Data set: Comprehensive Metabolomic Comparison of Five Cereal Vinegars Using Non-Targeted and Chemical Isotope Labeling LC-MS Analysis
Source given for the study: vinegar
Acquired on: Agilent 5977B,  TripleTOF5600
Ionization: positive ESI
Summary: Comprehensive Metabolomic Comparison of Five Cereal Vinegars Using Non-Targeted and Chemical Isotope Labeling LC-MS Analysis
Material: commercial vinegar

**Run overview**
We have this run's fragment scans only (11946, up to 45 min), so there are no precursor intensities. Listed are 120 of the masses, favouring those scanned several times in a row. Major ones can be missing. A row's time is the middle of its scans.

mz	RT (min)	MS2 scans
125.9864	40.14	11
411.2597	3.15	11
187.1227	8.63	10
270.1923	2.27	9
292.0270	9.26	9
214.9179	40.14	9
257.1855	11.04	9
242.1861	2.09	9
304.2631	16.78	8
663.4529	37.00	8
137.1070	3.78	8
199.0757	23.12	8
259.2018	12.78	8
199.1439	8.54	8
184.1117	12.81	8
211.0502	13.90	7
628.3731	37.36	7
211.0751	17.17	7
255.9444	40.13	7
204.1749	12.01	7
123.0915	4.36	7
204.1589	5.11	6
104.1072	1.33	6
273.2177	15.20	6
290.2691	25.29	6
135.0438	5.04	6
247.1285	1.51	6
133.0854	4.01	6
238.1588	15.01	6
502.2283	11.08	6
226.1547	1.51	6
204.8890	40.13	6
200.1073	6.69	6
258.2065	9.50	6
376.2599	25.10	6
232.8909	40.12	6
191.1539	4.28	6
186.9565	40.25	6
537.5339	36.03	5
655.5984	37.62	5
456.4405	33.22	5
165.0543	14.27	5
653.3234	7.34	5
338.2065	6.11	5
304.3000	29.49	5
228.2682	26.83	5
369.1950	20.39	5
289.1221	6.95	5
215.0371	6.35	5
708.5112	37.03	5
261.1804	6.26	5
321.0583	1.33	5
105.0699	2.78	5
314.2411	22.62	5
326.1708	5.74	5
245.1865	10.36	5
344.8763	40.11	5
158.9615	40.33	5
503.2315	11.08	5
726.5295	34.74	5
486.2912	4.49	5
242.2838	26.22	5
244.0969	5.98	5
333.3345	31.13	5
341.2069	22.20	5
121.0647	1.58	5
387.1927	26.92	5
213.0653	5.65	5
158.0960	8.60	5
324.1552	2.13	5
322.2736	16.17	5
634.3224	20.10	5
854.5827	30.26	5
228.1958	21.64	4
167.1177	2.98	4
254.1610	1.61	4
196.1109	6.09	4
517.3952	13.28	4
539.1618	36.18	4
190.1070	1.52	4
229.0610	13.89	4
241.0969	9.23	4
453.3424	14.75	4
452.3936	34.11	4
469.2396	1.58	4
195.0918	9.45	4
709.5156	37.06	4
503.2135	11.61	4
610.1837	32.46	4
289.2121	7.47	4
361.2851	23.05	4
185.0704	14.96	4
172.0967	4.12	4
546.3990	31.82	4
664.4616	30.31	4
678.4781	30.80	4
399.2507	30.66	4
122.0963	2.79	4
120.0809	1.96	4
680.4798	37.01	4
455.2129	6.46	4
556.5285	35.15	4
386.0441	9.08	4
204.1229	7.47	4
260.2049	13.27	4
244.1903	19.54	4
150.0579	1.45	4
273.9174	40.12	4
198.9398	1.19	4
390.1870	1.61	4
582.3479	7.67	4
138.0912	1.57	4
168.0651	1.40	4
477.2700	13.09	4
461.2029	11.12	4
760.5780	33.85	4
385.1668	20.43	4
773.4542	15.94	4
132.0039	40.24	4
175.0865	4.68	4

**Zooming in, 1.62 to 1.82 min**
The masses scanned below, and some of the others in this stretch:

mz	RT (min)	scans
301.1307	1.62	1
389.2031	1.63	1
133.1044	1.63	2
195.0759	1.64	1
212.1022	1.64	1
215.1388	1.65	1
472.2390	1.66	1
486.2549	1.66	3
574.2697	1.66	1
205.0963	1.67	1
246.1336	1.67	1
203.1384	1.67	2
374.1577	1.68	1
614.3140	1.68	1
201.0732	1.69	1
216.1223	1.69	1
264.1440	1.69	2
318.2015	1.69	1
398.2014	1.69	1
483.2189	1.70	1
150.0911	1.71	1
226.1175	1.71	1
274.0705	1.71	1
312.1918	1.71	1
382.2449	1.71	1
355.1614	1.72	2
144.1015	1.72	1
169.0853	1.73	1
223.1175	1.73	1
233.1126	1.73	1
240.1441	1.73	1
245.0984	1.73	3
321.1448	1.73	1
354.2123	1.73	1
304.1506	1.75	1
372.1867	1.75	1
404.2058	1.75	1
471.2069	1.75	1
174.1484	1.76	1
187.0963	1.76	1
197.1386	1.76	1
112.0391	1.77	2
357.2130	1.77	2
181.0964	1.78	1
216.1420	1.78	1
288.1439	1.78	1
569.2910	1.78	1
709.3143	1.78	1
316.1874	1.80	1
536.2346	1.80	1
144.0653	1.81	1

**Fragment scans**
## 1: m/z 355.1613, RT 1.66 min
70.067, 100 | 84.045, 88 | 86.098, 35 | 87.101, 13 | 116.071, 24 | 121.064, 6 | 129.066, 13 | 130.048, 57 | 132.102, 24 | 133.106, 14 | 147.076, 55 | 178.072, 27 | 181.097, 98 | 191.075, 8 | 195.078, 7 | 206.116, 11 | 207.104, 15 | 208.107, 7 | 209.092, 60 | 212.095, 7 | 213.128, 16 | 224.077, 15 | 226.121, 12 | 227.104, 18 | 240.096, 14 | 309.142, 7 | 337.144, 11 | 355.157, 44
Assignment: Likely formula C15H22N4O6 ([M+H]+, ion C15H23N4O6+). (p = 0.90).
Peak formulas, by exact mass: 84.045 C4H6NO+; 116.071 C5H10NO2+; 129.066 C5H9N2O2+; 132.102 C6H14NO2+; 147.076 C5H11N2O3+; 178.072 C6H12NO5+; 181.097 C9H13N2O2+; 195.078 C9H11N2O3+; 209.092 C10H13N2O3+; 213.128 C13H15N3+•; 227.104 C10H15N2O4+
Candidates, with the chance of each: Glu-Pro-Gln, NC(=O)CCC(NC(=O)C1CCCN1C(=O)C(N)CCC(=O)O)C(=O)O as [M+H-H2O]+, p=0.19; NC(=O)CCC(NC(=O)C1CCCN1C(=O)C1CCC(=O)N1)C(=O)O as [M+H]+ (in silico), p=0.15; not listed, p=0.66

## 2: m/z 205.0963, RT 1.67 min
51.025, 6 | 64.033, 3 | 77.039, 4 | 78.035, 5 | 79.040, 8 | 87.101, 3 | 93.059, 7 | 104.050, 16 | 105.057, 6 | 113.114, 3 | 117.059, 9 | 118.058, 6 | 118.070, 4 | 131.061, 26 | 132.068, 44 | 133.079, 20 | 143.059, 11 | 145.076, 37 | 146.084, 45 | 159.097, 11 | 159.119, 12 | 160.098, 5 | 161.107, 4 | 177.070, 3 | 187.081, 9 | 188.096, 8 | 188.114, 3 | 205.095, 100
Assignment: Tentative formulas, best first: C11H13N2O2+ 0.77. If right, neutral C11H12N2O2, [M+H]+. Under C11H13N2O2+: assigned ions: 161.107 C10H13N2+, 145.076 C9H9N2+, 131.061 C8H7N2+, 104.050 C7H6N+, 78.035 C5H4N+, 77.039 C6H5+. Neutral losses: C2H4O2 to 145.076.

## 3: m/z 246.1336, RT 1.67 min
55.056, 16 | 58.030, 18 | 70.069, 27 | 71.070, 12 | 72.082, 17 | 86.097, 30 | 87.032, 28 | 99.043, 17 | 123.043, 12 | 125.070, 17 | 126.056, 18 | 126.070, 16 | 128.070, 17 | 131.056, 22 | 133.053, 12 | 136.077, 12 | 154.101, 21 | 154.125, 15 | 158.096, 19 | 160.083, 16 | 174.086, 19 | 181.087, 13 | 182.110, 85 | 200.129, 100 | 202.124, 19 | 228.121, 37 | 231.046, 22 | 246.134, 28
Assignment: Likely formula C11H19NO5 ([M+H]+, ion C11H20NO5+).

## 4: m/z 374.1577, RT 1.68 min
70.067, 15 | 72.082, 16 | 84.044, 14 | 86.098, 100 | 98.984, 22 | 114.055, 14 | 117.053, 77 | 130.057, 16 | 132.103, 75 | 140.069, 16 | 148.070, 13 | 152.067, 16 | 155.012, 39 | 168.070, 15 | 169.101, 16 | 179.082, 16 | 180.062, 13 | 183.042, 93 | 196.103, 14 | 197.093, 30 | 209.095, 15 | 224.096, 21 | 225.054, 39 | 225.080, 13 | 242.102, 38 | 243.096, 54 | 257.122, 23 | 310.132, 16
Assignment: Fragments with one fitting formula: 169.101 C13H13+, 132.103 C6H14NO2+, 114.055 C5H8NO2+, 86.098 C5H12N+, 84.044 C4H6NO+, 72.082 C4H10N+. Commonly read as 86.098 (leucine or isoleucine immonium), though other structures fit.

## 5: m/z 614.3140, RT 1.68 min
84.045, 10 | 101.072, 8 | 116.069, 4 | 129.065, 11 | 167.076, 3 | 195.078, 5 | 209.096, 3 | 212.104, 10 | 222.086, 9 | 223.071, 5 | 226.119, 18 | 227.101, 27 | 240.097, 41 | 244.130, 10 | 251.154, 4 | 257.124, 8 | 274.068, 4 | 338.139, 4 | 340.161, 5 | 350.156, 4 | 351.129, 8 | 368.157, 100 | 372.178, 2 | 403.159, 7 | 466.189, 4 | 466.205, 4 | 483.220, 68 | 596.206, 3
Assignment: Fragments with one fitting formula: 101.072 C4H9N2O+, 84.045 C4H6NO+.

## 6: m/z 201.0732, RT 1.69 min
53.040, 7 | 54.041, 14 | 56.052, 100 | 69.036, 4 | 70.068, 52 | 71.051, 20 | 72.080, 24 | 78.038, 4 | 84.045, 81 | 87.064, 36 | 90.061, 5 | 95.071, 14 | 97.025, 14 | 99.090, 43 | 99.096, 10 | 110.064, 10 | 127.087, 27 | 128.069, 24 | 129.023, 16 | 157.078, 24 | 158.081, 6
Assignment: Ion formula probably C7H14NaO5+. This spectrum alone may not be enough to confirm it. Much of the strong signal is not assigned to this ion.

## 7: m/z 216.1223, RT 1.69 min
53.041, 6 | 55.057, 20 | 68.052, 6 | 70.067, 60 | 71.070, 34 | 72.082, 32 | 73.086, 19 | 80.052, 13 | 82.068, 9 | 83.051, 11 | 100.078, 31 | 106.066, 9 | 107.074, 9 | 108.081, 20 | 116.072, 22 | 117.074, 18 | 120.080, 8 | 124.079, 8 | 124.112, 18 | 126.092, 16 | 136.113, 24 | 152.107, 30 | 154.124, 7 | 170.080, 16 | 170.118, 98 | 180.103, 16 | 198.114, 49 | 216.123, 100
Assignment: Likely formula C10H17NO4 ([M+H]+, ion C10H18NO4+). (p = 0.99).
Peak formulas, by exact mass: 106.066 C7H8N+; 108.081 C7H10N+; 116.072 C5H10NO2+; 120.080 C8H10N+; 124.112 C8H14N+ loss of C2H4O4; 126.092 C7H12NO+ loss of C3H6O3; 136.113 C9H14N+ loss of CH4O4; 152.107 C9H14NO+ loss of CH2O2 + H2O; 154.124 C9H16NO+ loss of CH2O3; 170.118 C9H16NO2+ loss of CH2O2; 180.103 C10H14NO2+ loss of 2 H2O; 198.114 C10H16NO3+ loss of H2O; 216.123 precursor

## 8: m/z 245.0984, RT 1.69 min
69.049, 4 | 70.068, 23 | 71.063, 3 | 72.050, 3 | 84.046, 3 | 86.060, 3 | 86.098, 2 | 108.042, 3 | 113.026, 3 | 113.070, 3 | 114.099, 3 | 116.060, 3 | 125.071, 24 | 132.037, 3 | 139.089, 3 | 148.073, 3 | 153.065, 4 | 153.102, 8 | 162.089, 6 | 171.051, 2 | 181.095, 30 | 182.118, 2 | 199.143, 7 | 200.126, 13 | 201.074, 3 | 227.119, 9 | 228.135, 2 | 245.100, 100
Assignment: Not annotated.

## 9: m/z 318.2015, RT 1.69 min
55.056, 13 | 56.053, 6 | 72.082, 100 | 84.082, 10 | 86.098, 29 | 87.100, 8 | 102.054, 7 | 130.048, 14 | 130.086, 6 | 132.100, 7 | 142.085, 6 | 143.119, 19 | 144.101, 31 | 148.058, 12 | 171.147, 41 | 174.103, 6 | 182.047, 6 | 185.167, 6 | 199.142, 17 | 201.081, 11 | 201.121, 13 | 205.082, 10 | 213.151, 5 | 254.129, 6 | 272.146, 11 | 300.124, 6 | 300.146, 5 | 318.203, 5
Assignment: The ion is C14H28N3O5+. A better scan would help confirm this. Much of the strong signal is not assigned to this ion.

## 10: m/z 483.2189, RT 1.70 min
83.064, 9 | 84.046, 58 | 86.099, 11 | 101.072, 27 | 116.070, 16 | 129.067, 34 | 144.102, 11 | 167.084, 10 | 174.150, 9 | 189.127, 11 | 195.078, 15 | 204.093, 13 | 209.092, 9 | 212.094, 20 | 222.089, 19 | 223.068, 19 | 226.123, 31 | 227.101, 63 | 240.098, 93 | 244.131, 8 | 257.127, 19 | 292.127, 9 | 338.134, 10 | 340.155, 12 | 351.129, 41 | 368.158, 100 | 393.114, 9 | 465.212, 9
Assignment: Likely formula C20H30N6O8 ([M+H]+, ion C20H31N6O8+). (p = 0.91).
Peak formulas, by exact mass: 84.046 C4H6NO+; 101.072 C4H9N2O+; 129.067 C5H9N2O2+; 144.102 C7H14NO2+; 174.150 C9H20NO2+; 189.127 C13H17O+; 195.078 C12H9N3+•; 204.093 C16H12+•; 209.092 C10H13N2O3+; 222.089 C10H12N3O3+; 223.068 C5H11N4O6+; 226.123 C15H16NO+; 240.098 C10H14N3O4+; 244.131 C10H18N3O4+; 292.127 C9H18N5O6+; 340.155 C18H20N4O3+•; 368.158 C15H22N5O6+; 465.212 C20H29N6O7+ loss of H2O
Candidates for C20H30N6O8 [M+H]+, with the chance of each: NC(=O)CCC(NC(=O)C1CCC(=O)N1)C(=O)NC(CCC(N)=O)C(=O)N1CCCC1C(=O)O (in silico), p=0.20; not listed, p=0.80

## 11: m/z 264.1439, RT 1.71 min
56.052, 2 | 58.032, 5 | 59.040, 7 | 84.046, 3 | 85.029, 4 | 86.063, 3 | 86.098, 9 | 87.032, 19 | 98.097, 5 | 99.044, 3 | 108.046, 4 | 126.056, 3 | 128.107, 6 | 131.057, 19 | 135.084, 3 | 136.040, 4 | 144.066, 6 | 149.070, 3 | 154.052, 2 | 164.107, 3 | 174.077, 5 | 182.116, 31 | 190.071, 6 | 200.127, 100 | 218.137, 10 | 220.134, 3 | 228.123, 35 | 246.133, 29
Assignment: Likely formula C11H21NO6 ([M+H]+, ion C11H22NO6+). (p = 0.95). Likely class: Carboxylic acids and derivatives.
Peak formulas, by exact mass: 98.097 C6H12N+; 108.046 C6H6NO+; 128.107 C7H14NO+; 144.066 C6H10NO3+; 174.077 C7H12NO4+ loss of C4H10O2; 190.071 C7H12NO5+ loss of C4H10O; 200.127 C10H18NO3+ loss of CH2O2 + H2O; 228.123 C11H18NO4+ loss of 2 H2O; 246.133 C11H20NO5+ loss of H2O
Candidates for C11H21NO6 [M+H]+, with the chance of each: CC(C)CC(NCC(=O)C(O)C(O)CO)C(=O)O, p=0.42; CC(C)CC(NCC1(O)OCC(O)C1O)C(=O)O (in silico), p=0.06; CCC(C)C(NCC(=O)C(O)C(O)CO)C(=O)O, p=0.04; not listed, p=0.48

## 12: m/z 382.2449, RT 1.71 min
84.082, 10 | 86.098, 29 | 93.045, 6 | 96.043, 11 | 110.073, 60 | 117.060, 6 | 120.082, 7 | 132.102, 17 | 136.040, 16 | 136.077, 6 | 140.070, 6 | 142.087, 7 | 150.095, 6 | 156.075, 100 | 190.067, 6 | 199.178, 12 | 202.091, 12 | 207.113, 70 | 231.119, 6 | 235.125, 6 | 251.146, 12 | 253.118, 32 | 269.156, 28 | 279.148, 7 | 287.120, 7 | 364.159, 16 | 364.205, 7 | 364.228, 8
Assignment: Ion formula probably C18H32N5O4+. A better scan would help confirm this.

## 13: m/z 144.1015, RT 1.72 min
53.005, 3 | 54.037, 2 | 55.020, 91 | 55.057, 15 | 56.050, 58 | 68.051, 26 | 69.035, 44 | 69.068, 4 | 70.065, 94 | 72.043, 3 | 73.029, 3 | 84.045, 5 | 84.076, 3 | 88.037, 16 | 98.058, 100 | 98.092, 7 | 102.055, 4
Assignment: The ion is C7H14NO2+. Much of the strong signal is not assigned to this ion.

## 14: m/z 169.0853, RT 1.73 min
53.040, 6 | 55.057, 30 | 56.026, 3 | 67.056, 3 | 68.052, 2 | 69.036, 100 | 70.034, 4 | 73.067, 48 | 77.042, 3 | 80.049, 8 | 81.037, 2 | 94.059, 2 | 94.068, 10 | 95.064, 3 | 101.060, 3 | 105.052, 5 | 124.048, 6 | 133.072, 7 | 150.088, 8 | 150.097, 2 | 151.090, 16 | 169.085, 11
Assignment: Ion formula probably C9H13O3+. May be an in-source fragment. Much of the strong signal is not assigned to this ion.

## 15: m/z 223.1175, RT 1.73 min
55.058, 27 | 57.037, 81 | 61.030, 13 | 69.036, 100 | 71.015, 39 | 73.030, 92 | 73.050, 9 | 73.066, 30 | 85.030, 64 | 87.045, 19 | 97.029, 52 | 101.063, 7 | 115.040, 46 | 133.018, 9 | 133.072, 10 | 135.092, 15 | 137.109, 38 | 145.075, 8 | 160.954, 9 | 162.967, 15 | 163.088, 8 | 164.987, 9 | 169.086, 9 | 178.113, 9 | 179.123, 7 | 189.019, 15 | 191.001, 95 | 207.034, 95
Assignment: Fragments with one fitting formula: 87.045 C4H7O2+, 73.030 C3H5O2+.

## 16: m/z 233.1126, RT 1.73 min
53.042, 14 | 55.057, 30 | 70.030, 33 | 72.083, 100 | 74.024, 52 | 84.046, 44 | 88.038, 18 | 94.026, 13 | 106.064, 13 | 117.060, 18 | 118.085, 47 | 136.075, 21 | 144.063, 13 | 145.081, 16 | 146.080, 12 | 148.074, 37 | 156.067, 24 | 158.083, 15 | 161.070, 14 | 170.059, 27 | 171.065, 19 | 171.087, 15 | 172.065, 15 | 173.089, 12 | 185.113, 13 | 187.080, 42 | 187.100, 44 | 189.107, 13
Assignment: Fragments with one fitting formula: 171.087 C6H11N4O2+, 74.024 C2H4NO2+, 70.030 C3H4NO+.

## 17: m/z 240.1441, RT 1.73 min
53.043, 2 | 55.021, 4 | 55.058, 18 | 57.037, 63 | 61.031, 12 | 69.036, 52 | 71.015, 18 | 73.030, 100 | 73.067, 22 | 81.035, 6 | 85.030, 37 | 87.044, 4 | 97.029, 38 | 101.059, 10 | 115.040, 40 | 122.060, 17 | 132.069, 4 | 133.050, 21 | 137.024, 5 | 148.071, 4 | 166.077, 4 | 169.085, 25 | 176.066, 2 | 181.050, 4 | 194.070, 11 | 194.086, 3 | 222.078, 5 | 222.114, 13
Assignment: The ion is C9H22NO6+. Another ion of the same compound would help confirm this. Much of the strong signal is not assigned to this ion.

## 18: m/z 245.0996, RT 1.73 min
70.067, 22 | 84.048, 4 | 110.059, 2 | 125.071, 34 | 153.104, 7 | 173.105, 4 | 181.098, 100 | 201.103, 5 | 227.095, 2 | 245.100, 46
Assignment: Ion formula probably C9H18NaO6+. Another ion of the same compound would help confirm this. Much of the strong signal is not assigned to this ion.

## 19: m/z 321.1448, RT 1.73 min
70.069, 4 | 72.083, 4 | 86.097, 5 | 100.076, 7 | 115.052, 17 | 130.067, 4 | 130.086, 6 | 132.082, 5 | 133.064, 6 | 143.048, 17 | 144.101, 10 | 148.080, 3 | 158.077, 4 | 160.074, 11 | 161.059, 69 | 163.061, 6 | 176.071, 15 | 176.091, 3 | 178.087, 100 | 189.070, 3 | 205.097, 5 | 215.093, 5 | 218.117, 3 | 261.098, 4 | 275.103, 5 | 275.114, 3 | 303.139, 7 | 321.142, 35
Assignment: Likely formula C16H20N2O5 ([M+H]+, ion C16H21N2O5+). (p = 0.81).
Peak formulas, by exact mass: 86.097 C5H12N+; 100.076 C5H10NO+; 130.086 C6H12NO2+; 132.082 C9H10N+; 176.071 C10H10NO2+; 178.087 C10H12NO2+; 205.097 C11H13N2O2+; 215.093 C10H15O5+; 275.103 C14H15N2O4+ loss of C2H6O; 321.142 precursor

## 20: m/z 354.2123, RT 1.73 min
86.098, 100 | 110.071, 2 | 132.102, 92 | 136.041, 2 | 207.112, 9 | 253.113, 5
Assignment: Tentative formulas, best first: C15H32NO8+ 0.44. Fragments with one fitting formula: 86.098 C5H12N+. Commonly read as 86.098 (leucine or isoleucine immonium), though other structures fit.

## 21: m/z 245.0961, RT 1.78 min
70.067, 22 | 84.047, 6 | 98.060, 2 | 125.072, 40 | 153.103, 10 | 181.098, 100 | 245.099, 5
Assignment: Likely formula C10H16N2O3S ([M+H]+, ion C10H17N2O3S+). (p = 0.95).
Peak formulas, by exact mass: 125.072 C6H9N2O+; 153.103 C8H13N2O+ loss of C2H4O2S; 181.098 C9H13N2O2+ loss of CH4OS; 245.099 precursor
Candidates for C10H16N2O3S [M+H]+, with the chance of each: Cyclo(L-Pro-OMet), C[S+]([O-])CCC1NC(=O)C2CCCN2C1=O, p=0.49; not listed, p=0.51

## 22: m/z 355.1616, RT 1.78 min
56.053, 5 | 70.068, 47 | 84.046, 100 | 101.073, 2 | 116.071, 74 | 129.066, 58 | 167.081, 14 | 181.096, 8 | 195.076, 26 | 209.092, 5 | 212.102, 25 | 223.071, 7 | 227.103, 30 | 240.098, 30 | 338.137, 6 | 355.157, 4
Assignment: Likely formula C15H22N4O6 ([M+H]+, ion C15H23N4O6+). (p = 0.97). Likely class: Polypeptides.
Peak formulas, by exact mass: 116.071 C5H10NO2+; 129.066 C5H9N2O2+; 167.081 C8H11N2O2+; 195.076 C9H11N2O3+; 209.092 C10H13N2O3+; 223.071 C10H11N2O4+; 227.103 C10H15N2O4+; 240.098 C10H14N3O4+; 338.137 C15H20N3O6+ loss of NH3
Candidates for C15H22N4O6 [M+H]+, with the chance of each: NC(=O)CCC(NC(=O)C1CCC(=O)N1)C(=O)N1CCCC1C(=O)O (in silico), p=0.22; not listed, p=0.78

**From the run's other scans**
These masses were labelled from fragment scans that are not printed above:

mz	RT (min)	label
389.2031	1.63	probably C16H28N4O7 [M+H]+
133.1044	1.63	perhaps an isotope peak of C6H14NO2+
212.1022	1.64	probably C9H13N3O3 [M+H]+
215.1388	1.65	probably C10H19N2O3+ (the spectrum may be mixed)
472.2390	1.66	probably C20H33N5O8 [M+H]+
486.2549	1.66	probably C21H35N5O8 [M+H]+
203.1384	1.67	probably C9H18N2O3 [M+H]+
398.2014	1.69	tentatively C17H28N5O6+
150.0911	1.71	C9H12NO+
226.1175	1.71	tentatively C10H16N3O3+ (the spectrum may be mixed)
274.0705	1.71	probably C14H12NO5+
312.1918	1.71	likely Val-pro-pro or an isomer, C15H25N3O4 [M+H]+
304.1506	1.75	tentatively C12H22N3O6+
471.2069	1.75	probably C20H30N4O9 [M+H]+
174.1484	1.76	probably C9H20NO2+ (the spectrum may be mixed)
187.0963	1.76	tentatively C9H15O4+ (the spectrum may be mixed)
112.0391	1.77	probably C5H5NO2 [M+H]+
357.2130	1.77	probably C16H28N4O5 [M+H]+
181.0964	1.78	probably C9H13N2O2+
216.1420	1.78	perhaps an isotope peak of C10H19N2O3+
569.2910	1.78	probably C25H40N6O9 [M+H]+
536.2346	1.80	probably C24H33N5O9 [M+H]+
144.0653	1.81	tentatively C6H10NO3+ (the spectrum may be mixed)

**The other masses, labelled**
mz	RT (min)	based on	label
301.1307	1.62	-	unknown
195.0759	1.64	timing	probably [M+H-NH3]+ of the molecule that gives 212.1022 (C9H13N3O3)
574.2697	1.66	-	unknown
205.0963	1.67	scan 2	unknown
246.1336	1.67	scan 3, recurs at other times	probably C11H19NO5 [M+H]+ (perhaps background, or a peak's tail)
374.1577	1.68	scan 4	unknown
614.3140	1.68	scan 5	unknown
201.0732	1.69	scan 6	tentatively C7H14NaO5+ (the spectrum may be mixed)
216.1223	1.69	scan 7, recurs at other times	probably C10H17NO4 [M+H]+ (perhaps background, or a peak's tail)
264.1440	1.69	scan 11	probably C11H21NO6 [M+H]+
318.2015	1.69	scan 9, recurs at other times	probably C14H28N3O5+ (the spectrum may be mixed) (perhaps background, or a peak's tail)
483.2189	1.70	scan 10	probably C20H30N6O8 [M+H]+
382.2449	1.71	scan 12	tentatively C18H32N5O4+
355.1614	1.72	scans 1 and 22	probably C15H22N4O6 [M+H]+
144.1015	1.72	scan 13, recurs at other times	probably C7H14NO2+ (the spectrum may be mixed) (perhaps background, or a peak's tail)
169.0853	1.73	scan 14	tentatively C9H13O3+ (the spectrum may be mixed)
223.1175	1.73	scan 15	unknown
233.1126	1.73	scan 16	unknown
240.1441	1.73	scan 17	probably C9H22NO6+ (the spectrum may be mixed)
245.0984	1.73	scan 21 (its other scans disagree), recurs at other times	probably C10H16N2O3S [M+H]+ (perhaps background, or a peak's tail)
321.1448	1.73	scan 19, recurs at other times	probably C16H20N2O5 [M+H]+ (perhaps background, or a peak's tail)
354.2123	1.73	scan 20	unknown
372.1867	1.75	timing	probably [M+NH4]+ of the molecule that gives 355.1614 (C15H22N4O6)
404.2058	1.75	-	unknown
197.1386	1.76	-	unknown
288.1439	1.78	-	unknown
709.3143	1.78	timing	probably [2M+H]+ of the molecule that gives 355.1614 (C15H22N4O6)
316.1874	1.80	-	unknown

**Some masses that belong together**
- At 1.64 min, 2 masses probably come from one molecule, C9H13N3O3: 212.1022 [M+H]+ and 195.0759 [M+H-NH3]+.
- At 1.72 min, 3 masses probably come from one molecule, C15H22N4O6: 355.1614 [M+H]+, 372.1867 [M+NH4]+ and 709.3143 [2M+H]+.